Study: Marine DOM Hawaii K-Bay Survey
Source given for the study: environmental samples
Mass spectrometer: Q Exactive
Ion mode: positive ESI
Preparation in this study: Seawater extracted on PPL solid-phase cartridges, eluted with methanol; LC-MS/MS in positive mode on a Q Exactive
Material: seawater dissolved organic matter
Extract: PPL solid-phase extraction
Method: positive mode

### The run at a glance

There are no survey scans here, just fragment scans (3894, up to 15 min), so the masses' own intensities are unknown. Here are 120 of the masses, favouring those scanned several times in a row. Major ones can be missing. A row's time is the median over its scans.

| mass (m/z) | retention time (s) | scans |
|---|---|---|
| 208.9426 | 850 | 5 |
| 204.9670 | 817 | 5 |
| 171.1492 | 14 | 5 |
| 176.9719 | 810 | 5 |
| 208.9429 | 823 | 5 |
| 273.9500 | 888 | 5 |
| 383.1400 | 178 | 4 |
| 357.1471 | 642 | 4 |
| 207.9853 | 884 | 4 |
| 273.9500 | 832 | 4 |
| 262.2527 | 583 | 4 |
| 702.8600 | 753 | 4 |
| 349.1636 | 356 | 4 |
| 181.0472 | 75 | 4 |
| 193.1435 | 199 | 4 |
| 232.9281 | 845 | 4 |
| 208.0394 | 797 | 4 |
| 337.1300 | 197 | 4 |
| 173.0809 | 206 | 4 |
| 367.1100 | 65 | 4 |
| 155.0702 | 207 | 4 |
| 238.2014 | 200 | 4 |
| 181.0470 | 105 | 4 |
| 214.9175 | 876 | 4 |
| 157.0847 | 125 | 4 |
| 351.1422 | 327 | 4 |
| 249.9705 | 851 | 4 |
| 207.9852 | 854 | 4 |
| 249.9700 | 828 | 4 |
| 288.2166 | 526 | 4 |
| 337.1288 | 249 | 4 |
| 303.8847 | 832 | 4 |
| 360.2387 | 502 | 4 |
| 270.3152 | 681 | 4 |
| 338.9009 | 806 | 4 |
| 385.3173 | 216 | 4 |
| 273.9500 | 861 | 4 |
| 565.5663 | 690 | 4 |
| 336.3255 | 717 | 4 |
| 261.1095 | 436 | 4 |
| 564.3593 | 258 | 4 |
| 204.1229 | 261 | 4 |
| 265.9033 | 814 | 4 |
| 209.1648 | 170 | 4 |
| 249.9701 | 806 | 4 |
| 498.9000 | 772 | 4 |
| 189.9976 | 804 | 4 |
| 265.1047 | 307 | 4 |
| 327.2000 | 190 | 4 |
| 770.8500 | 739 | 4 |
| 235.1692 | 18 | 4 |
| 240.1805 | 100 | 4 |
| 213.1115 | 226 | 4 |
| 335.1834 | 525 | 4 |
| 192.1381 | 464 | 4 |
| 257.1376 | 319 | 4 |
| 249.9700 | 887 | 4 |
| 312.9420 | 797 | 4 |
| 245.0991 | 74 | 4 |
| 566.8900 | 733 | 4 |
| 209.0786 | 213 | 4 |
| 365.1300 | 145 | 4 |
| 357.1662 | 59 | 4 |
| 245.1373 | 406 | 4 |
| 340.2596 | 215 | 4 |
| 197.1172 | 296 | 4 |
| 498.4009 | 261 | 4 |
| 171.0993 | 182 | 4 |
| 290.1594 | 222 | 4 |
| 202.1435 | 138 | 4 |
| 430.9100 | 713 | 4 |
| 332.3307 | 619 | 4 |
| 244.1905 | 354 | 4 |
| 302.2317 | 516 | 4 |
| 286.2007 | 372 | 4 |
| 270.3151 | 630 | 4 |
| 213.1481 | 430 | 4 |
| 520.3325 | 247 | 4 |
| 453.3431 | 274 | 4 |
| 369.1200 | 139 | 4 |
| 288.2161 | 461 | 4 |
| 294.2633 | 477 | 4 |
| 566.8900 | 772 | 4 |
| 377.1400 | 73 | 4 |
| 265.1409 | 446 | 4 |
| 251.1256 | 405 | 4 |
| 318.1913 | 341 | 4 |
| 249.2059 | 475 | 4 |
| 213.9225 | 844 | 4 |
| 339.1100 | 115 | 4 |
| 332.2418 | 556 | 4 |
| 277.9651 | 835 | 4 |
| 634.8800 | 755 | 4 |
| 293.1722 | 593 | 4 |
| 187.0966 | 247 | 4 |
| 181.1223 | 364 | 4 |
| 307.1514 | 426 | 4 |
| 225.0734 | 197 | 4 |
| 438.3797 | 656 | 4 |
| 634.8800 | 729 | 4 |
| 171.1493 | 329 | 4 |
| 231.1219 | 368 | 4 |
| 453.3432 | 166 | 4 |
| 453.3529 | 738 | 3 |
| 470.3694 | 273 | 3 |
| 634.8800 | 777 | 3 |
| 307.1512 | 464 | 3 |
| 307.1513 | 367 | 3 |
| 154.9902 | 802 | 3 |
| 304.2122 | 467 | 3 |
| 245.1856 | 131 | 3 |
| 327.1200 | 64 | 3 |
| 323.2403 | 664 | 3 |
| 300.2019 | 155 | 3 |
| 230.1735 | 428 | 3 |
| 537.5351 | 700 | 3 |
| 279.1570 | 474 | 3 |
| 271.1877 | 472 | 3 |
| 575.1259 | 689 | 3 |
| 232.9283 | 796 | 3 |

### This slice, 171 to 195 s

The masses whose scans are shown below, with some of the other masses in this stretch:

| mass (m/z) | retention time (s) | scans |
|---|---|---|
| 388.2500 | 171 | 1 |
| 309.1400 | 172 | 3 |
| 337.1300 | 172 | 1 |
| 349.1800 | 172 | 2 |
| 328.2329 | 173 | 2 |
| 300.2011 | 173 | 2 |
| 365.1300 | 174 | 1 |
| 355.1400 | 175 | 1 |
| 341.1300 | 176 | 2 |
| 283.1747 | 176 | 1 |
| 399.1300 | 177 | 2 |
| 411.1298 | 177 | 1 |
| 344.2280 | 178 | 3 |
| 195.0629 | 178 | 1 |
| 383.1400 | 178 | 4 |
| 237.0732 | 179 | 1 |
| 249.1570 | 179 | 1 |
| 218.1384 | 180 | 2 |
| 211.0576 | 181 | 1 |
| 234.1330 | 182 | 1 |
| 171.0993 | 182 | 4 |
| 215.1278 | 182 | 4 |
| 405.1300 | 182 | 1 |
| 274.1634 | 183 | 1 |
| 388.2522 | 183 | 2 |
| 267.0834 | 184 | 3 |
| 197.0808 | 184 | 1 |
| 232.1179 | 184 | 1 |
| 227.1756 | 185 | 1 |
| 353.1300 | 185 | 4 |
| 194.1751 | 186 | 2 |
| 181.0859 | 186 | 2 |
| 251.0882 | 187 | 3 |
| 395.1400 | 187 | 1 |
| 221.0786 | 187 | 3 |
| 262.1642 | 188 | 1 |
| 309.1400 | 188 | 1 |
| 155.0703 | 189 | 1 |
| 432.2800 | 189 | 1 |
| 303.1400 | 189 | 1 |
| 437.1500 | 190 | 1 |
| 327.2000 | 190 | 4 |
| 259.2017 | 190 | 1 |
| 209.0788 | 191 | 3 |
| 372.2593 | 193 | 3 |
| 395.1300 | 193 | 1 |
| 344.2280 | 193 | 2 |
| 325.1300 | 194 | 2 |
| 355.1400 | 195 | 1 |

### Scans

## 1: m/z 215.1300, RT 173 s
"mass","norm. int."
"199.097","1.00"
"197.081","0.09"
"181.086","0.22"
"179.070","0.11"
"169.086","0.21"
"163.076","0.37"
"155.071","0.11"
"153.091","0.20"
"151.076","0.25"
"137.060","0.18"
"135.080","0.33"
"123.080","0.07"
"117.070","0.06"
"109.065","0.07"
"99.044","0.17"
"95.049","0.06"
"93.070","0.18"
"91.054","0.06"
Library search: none. No formula scored well. By mass alone: 155.071 C8H11O3+, 93.070 C7H9+.

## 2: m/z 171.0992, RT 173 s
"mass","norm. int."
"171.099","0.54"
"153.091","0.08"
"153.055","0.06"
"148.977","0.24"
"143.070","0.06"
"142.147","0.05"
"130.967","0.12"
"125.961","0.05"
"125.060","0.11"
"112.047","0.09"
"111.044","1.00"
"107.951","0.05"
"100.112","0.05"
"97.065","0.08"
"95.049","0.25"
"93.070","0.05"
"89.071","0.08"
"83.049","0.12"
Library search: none. No formula scored well.

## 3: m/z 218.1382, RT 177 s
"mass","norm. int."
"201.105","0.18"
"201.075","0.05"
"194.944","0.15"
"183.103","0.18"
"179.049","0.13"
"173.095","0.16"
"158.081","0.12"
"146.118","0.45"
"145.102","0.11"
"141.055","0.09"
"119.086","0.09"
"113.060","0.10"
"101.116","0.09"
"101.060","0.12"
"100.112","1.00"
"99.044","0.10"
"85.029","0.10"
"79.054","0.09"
Ion formula probably C10H20NO4+. Confidence 0.78.
Peaks: 79.054: C6H7+ | 85.029: C4H5O2+ | 99.044: C5H7O2+ | 100.112: C6H14N+ | 101.060: C5H9O2+ | 113.060: C6H9O2+ | 119.086: C9H11+ | 141.055: C7H9O3+ | 146.118: C7H16NO2+ loss of C3H4O2 | 158.081: C7H12NO3+ loss of C3H8O | 183.103: C10H15O3+ loss of H2O + NH3

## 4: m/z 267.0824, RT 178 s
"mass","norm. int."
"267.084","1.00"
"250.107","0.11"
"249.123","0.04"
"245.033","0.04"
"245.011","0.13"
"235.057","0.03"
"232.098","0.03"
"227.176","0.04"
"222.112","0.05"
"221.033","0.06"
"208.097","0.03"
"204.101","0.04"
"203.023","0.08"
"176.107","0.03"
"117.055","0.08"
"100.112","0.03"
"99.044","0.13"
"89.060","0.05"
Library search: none. No formula scored well. Losses from the precursor: CH4O to 235.057. By mass alone: 117.055 C5H9O3+, 89.060 C4H9O2+. Commonly read as 89.060 (polyethylene glycol unit), though other structures fit.

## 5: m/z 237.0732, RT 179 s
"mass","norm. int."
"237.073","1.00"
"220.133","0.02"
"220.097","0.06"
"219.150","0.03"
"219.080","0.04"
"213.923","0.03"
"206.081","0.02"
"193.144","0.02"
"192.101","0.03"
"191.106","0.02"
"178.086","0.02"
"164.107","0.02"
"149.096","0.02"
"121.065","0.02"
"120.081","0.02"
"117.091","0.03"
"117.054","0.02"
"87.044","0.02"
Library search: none. No formula scored well. By mass alone: 117.054 C5H9O3+, 87.044 C4H7O2+.

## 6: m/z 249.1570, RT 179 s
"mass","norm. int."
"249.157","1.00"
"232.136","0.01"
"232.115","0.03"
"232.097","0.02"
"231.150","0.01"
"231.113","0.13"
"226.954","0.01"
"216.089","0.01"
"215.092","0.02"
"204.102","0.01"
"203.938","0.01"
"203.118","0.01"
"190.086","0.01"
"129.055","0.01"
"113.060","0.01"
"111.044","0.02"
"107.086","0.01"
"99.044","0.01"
Ion formula C12H22N2NaO2+; adduct and structure open. Another ion of the same compound would help confirm this.

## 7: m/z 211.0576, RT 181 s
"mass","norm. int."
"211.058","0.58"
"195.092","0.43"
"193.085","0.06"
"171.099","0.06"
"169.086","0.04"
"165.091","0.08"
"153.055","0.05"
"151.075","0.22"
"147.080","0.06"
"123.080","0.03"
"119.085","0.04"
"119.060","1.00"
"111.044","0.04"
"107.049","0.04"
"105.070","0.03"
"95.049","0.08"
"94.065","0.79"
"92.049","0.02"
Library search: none. No formula scored well. By mass alone: 119.060 C7H7N2+.

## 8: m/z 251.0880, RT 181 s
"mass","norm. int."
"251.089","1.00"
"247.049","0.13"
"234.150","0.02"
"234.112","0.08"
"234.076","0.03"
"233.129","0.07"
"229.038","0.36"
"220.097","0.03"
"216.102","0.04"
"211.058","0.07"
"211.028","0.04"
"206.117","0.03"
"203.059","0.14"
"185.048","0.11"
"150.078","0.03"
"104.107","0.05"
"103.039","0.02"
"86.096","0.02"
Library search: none. No formula scored well. By mass alone: 103.039 C4H7O3+.

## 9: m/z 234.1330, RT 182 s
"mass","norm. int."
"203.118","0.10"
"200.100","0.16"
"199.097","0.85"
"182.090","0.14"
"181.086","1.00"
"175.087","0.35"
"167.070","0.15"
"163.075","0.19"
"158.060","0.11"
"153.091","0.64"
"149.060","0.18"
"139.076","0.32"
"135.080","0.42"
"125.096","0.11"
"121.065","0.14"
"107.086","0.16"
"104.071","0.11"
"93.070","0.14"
Likely formula C10H16O5 ([M+NH4]+, ion C10H20NO5+). Confidence 0.95.
Peaks: 93.070: C7H9+ | 107.086: C8H11+ | 121.065: C8H9O+ | 125.096: C8H13O+ | 135.080: C9H11O+ | 139.076: C8H11O2+ | 149.060: C9H9O2+ | 153.091: C9H13O2+ | 163.075: C10H11O2+ | 167.070: C9H11O3+ | 181.086: C10H13O3+ loss of 2 H2O + NH3 | 199.097: C10H15O4+ loss of H2O + NH3

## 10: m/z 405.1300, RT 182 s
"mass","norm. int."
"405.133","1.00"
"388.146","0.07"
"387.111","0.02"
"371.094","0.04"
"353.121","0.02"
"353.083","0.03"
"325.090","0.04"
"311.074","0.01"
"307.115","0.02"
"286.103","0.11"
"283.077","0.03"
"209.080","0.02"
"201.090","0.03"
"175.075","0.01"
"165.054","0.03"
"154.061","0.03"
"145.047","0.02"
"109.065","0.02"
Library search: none. No formula scored well. By mass alone: 154.061 C6H8N3O2+.

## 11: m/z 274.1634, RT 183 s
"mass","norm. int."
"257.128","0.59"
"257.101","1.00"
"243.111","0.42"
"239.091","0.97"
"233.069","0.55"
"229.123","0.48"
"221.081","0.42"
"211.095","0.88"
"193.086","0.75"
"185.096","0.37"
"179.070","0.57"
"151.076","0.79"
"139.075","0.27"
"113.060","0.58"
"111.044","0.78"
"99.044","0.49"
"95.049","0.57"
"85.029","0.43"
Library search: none. No formula scored well. By mass alone: 85.029 C4H5O2+.

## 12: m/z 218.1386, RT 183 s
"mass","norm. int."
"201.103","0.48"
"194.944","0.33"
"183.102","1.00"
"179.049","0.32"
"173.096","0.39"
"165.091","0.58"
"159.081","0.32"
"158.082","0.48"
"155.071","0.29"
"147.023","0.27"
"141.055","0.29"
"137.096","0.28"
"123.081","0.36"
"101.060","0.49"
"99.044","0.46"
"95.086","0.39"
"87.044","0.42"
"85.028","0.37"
Ion formula C10H20NO4+; adduct and structure open. Confidence 0.96.
Peaks: 85.028: C4H5O2+ | 87.044: C4H7O2+ | 95.086: C7H11+ | 99.044: C5H7O2+ | 101.060: C5H9O2+ | 123.081: C8H11O+ | 137.096: C9H13O+ | 141.055: C7H9O3+ | 155.071: C8H11O3+ | 158.082: C7H12NO3+ loss of C3H8O | 165.091: C10H13O2+ loss of 2 H2O + NH3 | 183.102: C10H15O3+ loss of H2O + NH3

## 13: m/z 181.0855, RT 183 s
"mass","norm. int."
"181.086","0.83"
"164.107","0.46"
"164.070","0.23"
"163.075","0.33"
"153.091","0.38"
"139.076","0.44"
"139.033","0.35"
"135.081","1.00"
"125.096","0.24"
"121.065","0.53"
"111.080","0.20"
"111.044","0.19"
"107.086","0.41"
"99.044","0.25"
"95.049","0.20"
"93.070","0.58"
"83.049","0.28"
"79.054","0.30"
Ion formula C10H13O3+; adduct and structure open. Confidence 0.99.
Peaks: 79.054: C6H7+ | 83.049: C5H7O+ loss of C5H6O2 | 93.070: C7H9+ loss of C3H4O3 | 95.049: C6H7O+ loss of C4H6O2 | 99.044: C5H7O2+ loss of C5H6O | 107.086: C8H11+ loss of C2H2O3 | 111.044: C6H7O2+ loss of C4H6O | 111.080: C7H11O+ loss of C3H2O2 | 121.065: C8H9O+ loss of C2H4O2 | 125.096: C8H13O+ loss of C2O2 | 135.081: C9H11O+ loss of CH2O2 | 139.076: C8H11O2+ loss of C2H2O | 153.091: C9H13O2+ loss of CO | 163.075: C10H11O2+ loss of H2O | 181.086: C10H13O3+ (precursor)

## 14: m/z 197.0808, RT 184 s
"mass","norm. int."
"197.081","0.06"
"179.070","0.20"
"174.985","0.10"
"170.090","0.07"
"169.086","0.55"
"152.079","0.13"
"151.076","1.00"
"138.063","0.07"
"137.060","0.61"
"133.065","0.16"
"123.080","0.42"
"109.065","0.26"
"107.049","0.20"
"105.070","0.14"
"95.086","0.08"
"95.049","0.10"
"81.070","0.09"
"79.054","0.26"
Ion formula C10H13O4+; adduct and structure open. Confidence 1.00.
Peaks: 79.054: C6H7+ | 81.070: C6H9+ | 95.049: C6H7O+ | 95.086: C7H11+ | 105.070: C8H9+ loss of C2H4O4 | 107.049: C7H7O+ loss of C3H6O3 | 109.065: C7H9O+ loss of C3H4O3 | 123.080: C8H11O+ loss of C2H2O3 | 133.065: C9H9O+ loss of CH2O2 + H2O | 137.060: C8H9O2+ loss of C2H4O2 | 151.076: C9H11O2+ loss of CH2O2 | 169.086: C9H13O3+ loss of CO | 179.070: C10H11O3+ loss of H2O | 197.081: C10H13O4+ (precursor)

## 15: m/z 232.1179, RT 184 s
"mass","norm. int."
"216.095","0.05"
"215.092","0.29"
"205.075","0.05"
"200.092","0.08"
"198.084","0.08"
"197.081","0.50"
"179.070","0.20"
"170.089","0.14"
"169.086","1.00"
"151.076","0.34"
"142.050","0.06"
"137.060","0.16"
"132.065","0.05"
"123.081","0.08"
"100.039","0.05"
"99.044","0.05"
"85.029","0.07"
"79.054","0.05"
Likely formula C10H14O5 ([M+NH4]+, ion C10H18NO5+). Confidence 0.94.
Peaks: 79.054: C6H7+ | 85.029: C4H5O2+ | 99.044: C5H7O2+ | 123.081: C8H11O+ | 137.060: C8H9O2+ | 151.076: C9H11O2+ | 169.086: C9H13O3+ loss of CH5NO2 | 179.070: C10H11O3+ loss of 2 H2O + NH3 | 197.081: C10H13O4+ loss of H2O + NH3 | 200.092: C9H14NO4+ loss of CH4O | 215.092: C10H15O5+ loss of NH3

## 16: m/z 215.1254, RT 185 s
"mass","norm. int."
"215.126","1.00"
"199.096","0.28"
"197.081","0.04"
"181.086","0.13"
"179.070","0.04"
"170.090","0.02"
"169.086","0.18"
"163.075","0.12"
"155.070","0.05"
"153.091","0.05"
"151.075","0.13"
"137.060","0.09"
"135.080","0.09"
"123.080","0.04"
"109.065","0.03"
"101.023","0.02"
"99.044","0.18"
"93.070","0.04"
Ion formula probably C9H20NaO4+. Another ion of the same compound would help confirm this.

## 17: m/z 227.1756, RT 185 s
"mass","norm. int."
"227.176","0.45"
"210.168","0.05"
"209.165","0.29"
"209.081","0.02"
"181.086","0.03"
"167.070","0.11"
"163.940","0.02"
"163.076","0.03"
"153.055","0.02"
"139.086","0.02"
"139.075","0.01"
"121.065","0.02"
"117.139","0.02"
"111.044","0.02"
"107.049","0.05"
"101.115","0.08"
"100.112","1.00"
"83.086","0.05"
Likely formula C12H22N2O2 ([M+H]+, ion C12H23N2O2+). Confidence 0.81.
Peaks: 83.086: C6H11+ | 100.112: C6H14N+ | 107.049: C7H7O+ | 209.165: C12H21N2O+ loss of H2O | 227.176: C12H23N2O2+ (precursor)
Ranked candidates for C12H22N2O2 [M+H]+: 1,8-diazacyclotetradecane-2,7-dione, O=C1CCCCC(=O)NCCCCCCN1 (0.51) | other (0.49)

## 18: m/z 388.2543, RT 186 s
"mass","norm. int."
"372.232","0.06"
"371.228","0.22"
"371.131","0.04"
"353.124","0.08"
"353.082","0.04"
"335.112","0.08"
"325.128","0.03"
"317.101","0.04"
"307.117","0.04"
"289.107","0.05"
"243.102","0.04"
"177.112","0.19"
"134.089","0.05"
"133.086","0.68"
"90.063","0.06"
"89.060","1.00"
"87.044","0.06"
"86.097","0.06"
Tentatively Octaethylene glycol, OCCOCCOCCOCCOCCOCCOCCOCCO (C16H34O9, [M+NH4]+). Confidence 0.59. Likely class: Organooxygen compounds.
Peaks: 87.044: C4H7O2+ | 89.060: C4H9O2+ | 133.086: C6H13O3+ | 177.112: C8H17O4+ | 371.228: C16H35O9+ loss of NH3
Ranked candidates for C16H34O9 [M+NH4]+: Octaethylene glycol, OCCOCCOCCOCCOCCOCCOCCOCCO (0.59) | other (0.41)

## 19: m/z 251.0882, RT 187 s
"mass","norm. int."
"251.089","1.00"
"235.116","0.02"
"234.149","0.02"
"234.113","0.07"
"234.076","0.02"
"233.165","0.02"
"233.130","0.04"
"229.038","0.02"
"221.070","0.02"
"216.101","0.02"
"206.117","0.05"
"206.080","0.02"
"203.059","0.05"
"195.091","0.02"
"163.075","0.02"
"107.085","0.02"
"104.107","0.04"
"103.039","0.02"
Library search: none. No formula scored well. By mass alone: 107.085 C8H11+, 103.039 C4H7O3+.

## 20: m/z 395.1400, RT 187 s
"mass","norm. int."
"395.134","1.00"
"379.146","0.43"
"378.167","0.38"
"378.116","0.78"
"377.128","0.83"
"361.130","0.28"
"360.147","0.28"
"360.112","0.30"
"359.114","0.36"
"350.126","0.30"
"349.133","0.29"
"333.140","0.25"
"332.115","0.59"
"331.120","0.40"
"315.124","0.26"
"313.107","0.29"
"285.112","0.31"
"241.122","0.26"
Probably not a sample metabolite as such: calcium adduct ion, CaC13H29N3O6S+. Confidence 0.65.

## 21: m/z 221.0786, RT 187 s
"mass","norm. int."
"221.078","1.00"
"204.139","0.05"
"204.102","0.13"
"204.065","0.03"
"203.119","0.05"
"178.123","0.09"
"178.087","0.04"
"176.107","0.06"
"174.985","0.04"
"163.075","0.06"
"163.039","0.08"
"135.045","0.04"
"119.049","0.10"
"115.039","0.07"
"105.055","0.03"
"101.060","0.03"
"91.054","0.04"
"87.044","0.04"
Ion formula C10H14NaO4+; adduct and structure open. Another ion of the same compound would help confirm this.

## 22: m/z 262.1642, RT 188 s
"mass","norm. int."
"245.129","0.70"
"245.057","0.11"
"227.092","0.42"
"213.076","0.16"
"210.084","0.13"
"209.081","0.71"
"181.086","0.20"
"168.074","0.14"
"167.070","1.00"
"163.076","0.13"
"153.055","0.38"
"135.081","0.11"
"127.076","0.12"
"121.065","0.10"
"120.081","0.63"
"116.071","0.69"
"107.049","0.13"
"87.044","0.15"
Ion formula probably C12H24NO5+. Another ion of the same compound would help confirm this. Confidence 0.76.
Peaks: 87.044: C4H7O2+ | 107.049: C7H7O+ | 116.071: C5H10NO2+ | 120.081: C8H10N+ | 121.065: C8H9O+ | 127.076: C7H11O2+ | 135.081: C9H11O+ | 163.076: C10H11O2+ | 167.070: C9H11O3+ | 181.086: C10H13O3+

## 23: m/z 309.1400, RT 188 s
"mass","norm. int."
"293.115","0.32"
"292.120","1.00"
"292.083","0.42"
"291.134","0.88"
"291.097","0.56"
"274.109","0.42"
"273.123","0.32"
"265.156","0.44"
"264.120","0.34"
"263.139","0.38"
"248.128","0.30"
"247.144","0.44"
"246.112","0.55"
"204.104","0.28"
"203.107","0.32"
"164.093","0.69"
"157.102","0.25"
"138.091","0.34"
Probably not a sample metabolite as such: calcium adduct ion, CaC12H29O4S+. Confidence 0.65.

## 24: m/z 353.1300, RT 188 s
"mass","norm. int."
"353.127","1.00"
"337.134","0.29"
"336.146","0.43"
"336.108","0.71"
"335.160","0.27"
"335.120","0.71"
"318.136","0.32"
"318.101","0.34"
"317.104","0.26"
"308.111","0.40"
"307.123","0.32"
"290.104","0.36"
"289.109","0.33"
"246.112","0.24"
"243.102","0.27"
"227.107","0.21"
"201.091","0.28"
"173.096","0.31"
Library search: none. No formula scored well. Losses from the precursor: H2O to 335.120.

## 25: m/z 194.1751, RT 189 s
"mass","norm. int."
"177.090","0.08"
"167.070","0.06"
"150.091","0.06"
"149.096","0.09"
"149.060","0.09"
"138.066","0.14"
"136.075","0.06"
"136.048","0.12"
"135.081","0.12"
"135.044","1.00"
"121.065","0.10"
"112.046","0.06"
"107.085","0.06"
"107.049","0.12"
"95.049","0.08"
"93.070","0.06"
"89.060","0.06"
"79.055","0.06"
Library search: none. No formula scored well.

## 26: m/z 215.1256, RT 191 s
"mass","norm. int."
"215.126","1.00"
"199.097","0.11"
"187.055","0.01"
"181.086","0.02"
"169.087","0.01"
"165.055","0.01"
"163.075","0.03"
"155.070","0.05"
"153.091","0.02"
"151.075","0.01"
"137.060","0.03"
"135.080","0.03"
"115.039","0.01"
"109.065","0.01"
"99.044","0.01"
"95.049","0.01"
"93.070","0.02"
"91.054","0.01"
Ion formula probably C9H20NaO4+. Another ion of the same compound would help confirm this.

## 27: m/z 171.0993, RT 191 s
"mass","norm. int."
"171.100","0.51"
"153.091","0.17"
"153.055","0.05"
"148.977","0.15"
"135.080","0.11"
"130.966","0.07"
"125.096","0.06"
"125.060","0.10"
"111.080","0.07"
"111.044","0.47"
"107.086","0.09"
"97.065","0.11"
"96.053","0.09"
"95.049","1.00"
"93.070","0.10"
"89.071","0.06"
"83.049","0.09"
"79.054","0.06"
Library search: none. No formula scored well.

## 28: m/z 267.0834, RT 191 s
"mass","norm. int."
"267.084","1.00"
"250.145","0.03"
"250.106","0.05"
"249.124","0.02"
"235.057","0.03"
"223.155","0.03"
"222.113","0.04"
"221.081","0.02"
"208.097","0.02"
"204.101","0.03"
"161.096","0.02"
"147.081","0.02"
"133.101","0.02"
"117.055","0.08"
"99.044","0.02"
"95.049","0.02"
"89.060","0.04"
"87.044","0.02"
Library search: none. No formula scored well. Losses from the precursor: CH4O to 235.057. By mass alone: 117.055 C5H9O3+, 95.049 C6H7O+, 89.060 C4H9O2+, 87.044 C4H7O2+. Commonly read as 89.060 (polyethylene glycol unit), though other structures fit.

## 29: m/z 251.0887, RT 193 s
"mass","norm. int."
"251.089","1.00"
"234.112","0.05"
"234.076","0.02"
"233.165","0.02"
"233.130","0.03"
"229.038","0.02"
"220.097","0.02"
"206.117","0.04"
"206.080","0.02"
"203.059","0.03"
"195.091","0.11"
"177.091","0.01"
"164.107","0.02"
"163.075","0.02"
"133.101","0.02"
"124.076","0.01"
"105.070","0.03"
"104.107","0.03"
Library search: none. No formula scored well. By mass alone: 105.070 C8H9+, 104.107 C5H14NO+. Commonly read as 104.107 (choline), though other structures fit.

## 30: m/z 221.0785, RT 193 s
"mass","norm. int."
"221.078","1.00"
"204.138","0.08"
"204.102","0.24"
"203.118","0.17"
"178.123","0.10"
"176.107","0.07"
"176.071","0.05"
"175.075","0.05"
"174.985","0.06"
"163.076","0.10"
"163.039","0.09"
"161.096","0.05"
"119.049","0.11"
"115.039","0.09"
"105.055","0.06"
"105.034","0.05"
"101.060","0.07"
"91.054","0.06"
Ion formula C10H14NaO4+; adduct and structure open. Another ion of the same compound would help confirm this.

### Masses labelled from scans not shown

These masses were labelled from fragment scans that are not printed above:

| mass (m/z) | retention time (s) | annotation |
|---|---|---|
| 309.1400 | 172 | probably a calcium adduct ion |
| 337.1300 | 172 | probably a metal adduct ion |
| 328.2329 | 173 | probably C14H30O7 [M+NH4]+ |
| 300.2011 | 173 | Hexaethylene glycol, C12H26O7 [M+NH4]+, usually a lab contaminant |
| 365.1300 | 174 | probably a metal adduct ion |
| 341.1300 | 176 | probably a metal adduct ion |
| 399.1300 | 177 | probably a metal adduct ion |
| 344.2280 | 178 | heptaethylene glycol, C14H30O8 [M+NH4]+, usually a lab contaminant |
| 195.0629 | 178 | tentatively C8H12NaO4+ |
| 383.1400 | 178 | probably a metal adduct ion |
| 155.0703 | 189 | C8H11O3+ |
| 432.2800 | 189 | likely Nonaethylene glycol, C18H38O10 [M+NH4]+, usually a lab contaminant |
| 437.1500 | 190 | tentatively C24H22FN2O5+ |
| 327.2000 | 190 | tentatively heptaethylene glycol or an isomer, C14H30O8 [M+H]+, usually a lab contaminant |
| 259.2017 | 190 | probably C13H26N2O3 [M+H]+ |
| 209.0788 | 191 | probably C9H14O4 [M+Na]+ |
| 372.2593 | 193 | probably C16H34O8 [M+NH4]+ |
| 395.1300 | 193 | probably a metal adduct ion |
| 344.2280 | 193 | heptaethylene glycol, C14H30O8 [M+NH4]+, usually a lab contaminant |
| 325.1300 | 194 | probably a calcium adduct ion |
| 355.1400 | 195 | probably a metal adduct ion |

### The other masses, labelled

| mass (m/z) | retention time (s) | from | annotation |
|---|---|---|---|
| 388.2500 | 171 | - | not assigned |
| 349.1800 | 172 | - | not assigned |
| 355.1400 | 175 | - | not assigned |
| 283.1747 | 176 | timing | probably [M+H]+ of the molecule that gives 300.2011 (Hexaethylene glycol), usually a lab contaminant |
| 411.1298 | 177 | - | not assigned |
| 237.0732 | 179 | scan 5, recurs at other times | not assigned (perhaps background, or a peak's tail) |
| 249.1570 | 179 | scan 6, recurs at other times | probably C12H22N2NaO2+ (perhaps background, or a peak's tail) |
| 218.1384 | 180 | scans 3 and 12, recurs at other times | tentatively C10H20NO4+ (perhaps background, or a peak's tail) |
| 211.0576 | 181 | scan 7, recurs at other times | not assigned (perhaps background, or a peak's tail) |
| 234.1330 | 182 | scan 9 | probably C10H16O5 [M+NH4]+ |
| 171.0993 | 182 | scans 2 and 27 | not assigned |
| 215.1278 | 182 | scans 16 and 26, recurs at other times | tentatively C9H20NaO4+ (perhaps background, or a peak's tail) |
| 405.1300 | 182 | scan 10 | not assigned |
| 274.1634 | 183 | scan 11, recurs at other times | not assigned (perhaps background, or a peak's tail) |
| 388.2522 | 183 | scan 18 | tentatively Octaethylene glycol, C16H34O9 [M+NH4]+, usually a lab contaminant |
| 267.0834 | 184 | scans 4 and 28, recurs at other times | not assigned (perhaps background, or a peak's tail) |
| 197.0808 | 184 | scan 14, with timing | probably [M+H-H2O]+ of the molecule that gives 232.1179 (C10H14O5) |
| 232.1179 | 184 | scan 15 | probably C10H14O5 [M+NH4]+ |
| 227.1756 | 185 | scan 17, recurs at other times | probably C12H22N2O2 [M+H]+ (perhaps background, or a peak's tail) |
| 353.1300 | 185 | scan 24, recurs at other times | not assigned (perhaps background, or a peak's tail) |
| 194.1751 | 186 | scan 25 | not assigned |
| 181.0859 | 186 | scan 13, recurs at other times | C10H13O3+ (perhaps background, or a peak's tail) |
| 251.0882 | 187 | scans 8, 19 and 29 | not assigned |
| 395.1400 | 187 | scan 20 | probably a calcium adduct ion |
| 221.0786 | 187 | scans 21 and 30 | probably C10H14NaO4+ |
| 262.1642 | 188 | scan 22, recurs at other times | tentatively C12H24NO5+ (perhaps background, or a peak's tail) |
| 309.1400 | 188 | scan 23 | probably a calcium adduct ion |
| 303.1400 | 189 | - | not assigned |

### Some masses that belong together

- At 173 s, 2 masses probably come from one molecule, Hexaethylene glycol (C12H26O7), usually a lab contaminant: 300.2011 [M+NH4]+ and 283.1747 [M+H]+.
- At 184 s, 2 masses probably come from one molecule, C10H14O5: 232.1179 [M+NH4]+ and 197.0808 [M+H-H2O]+.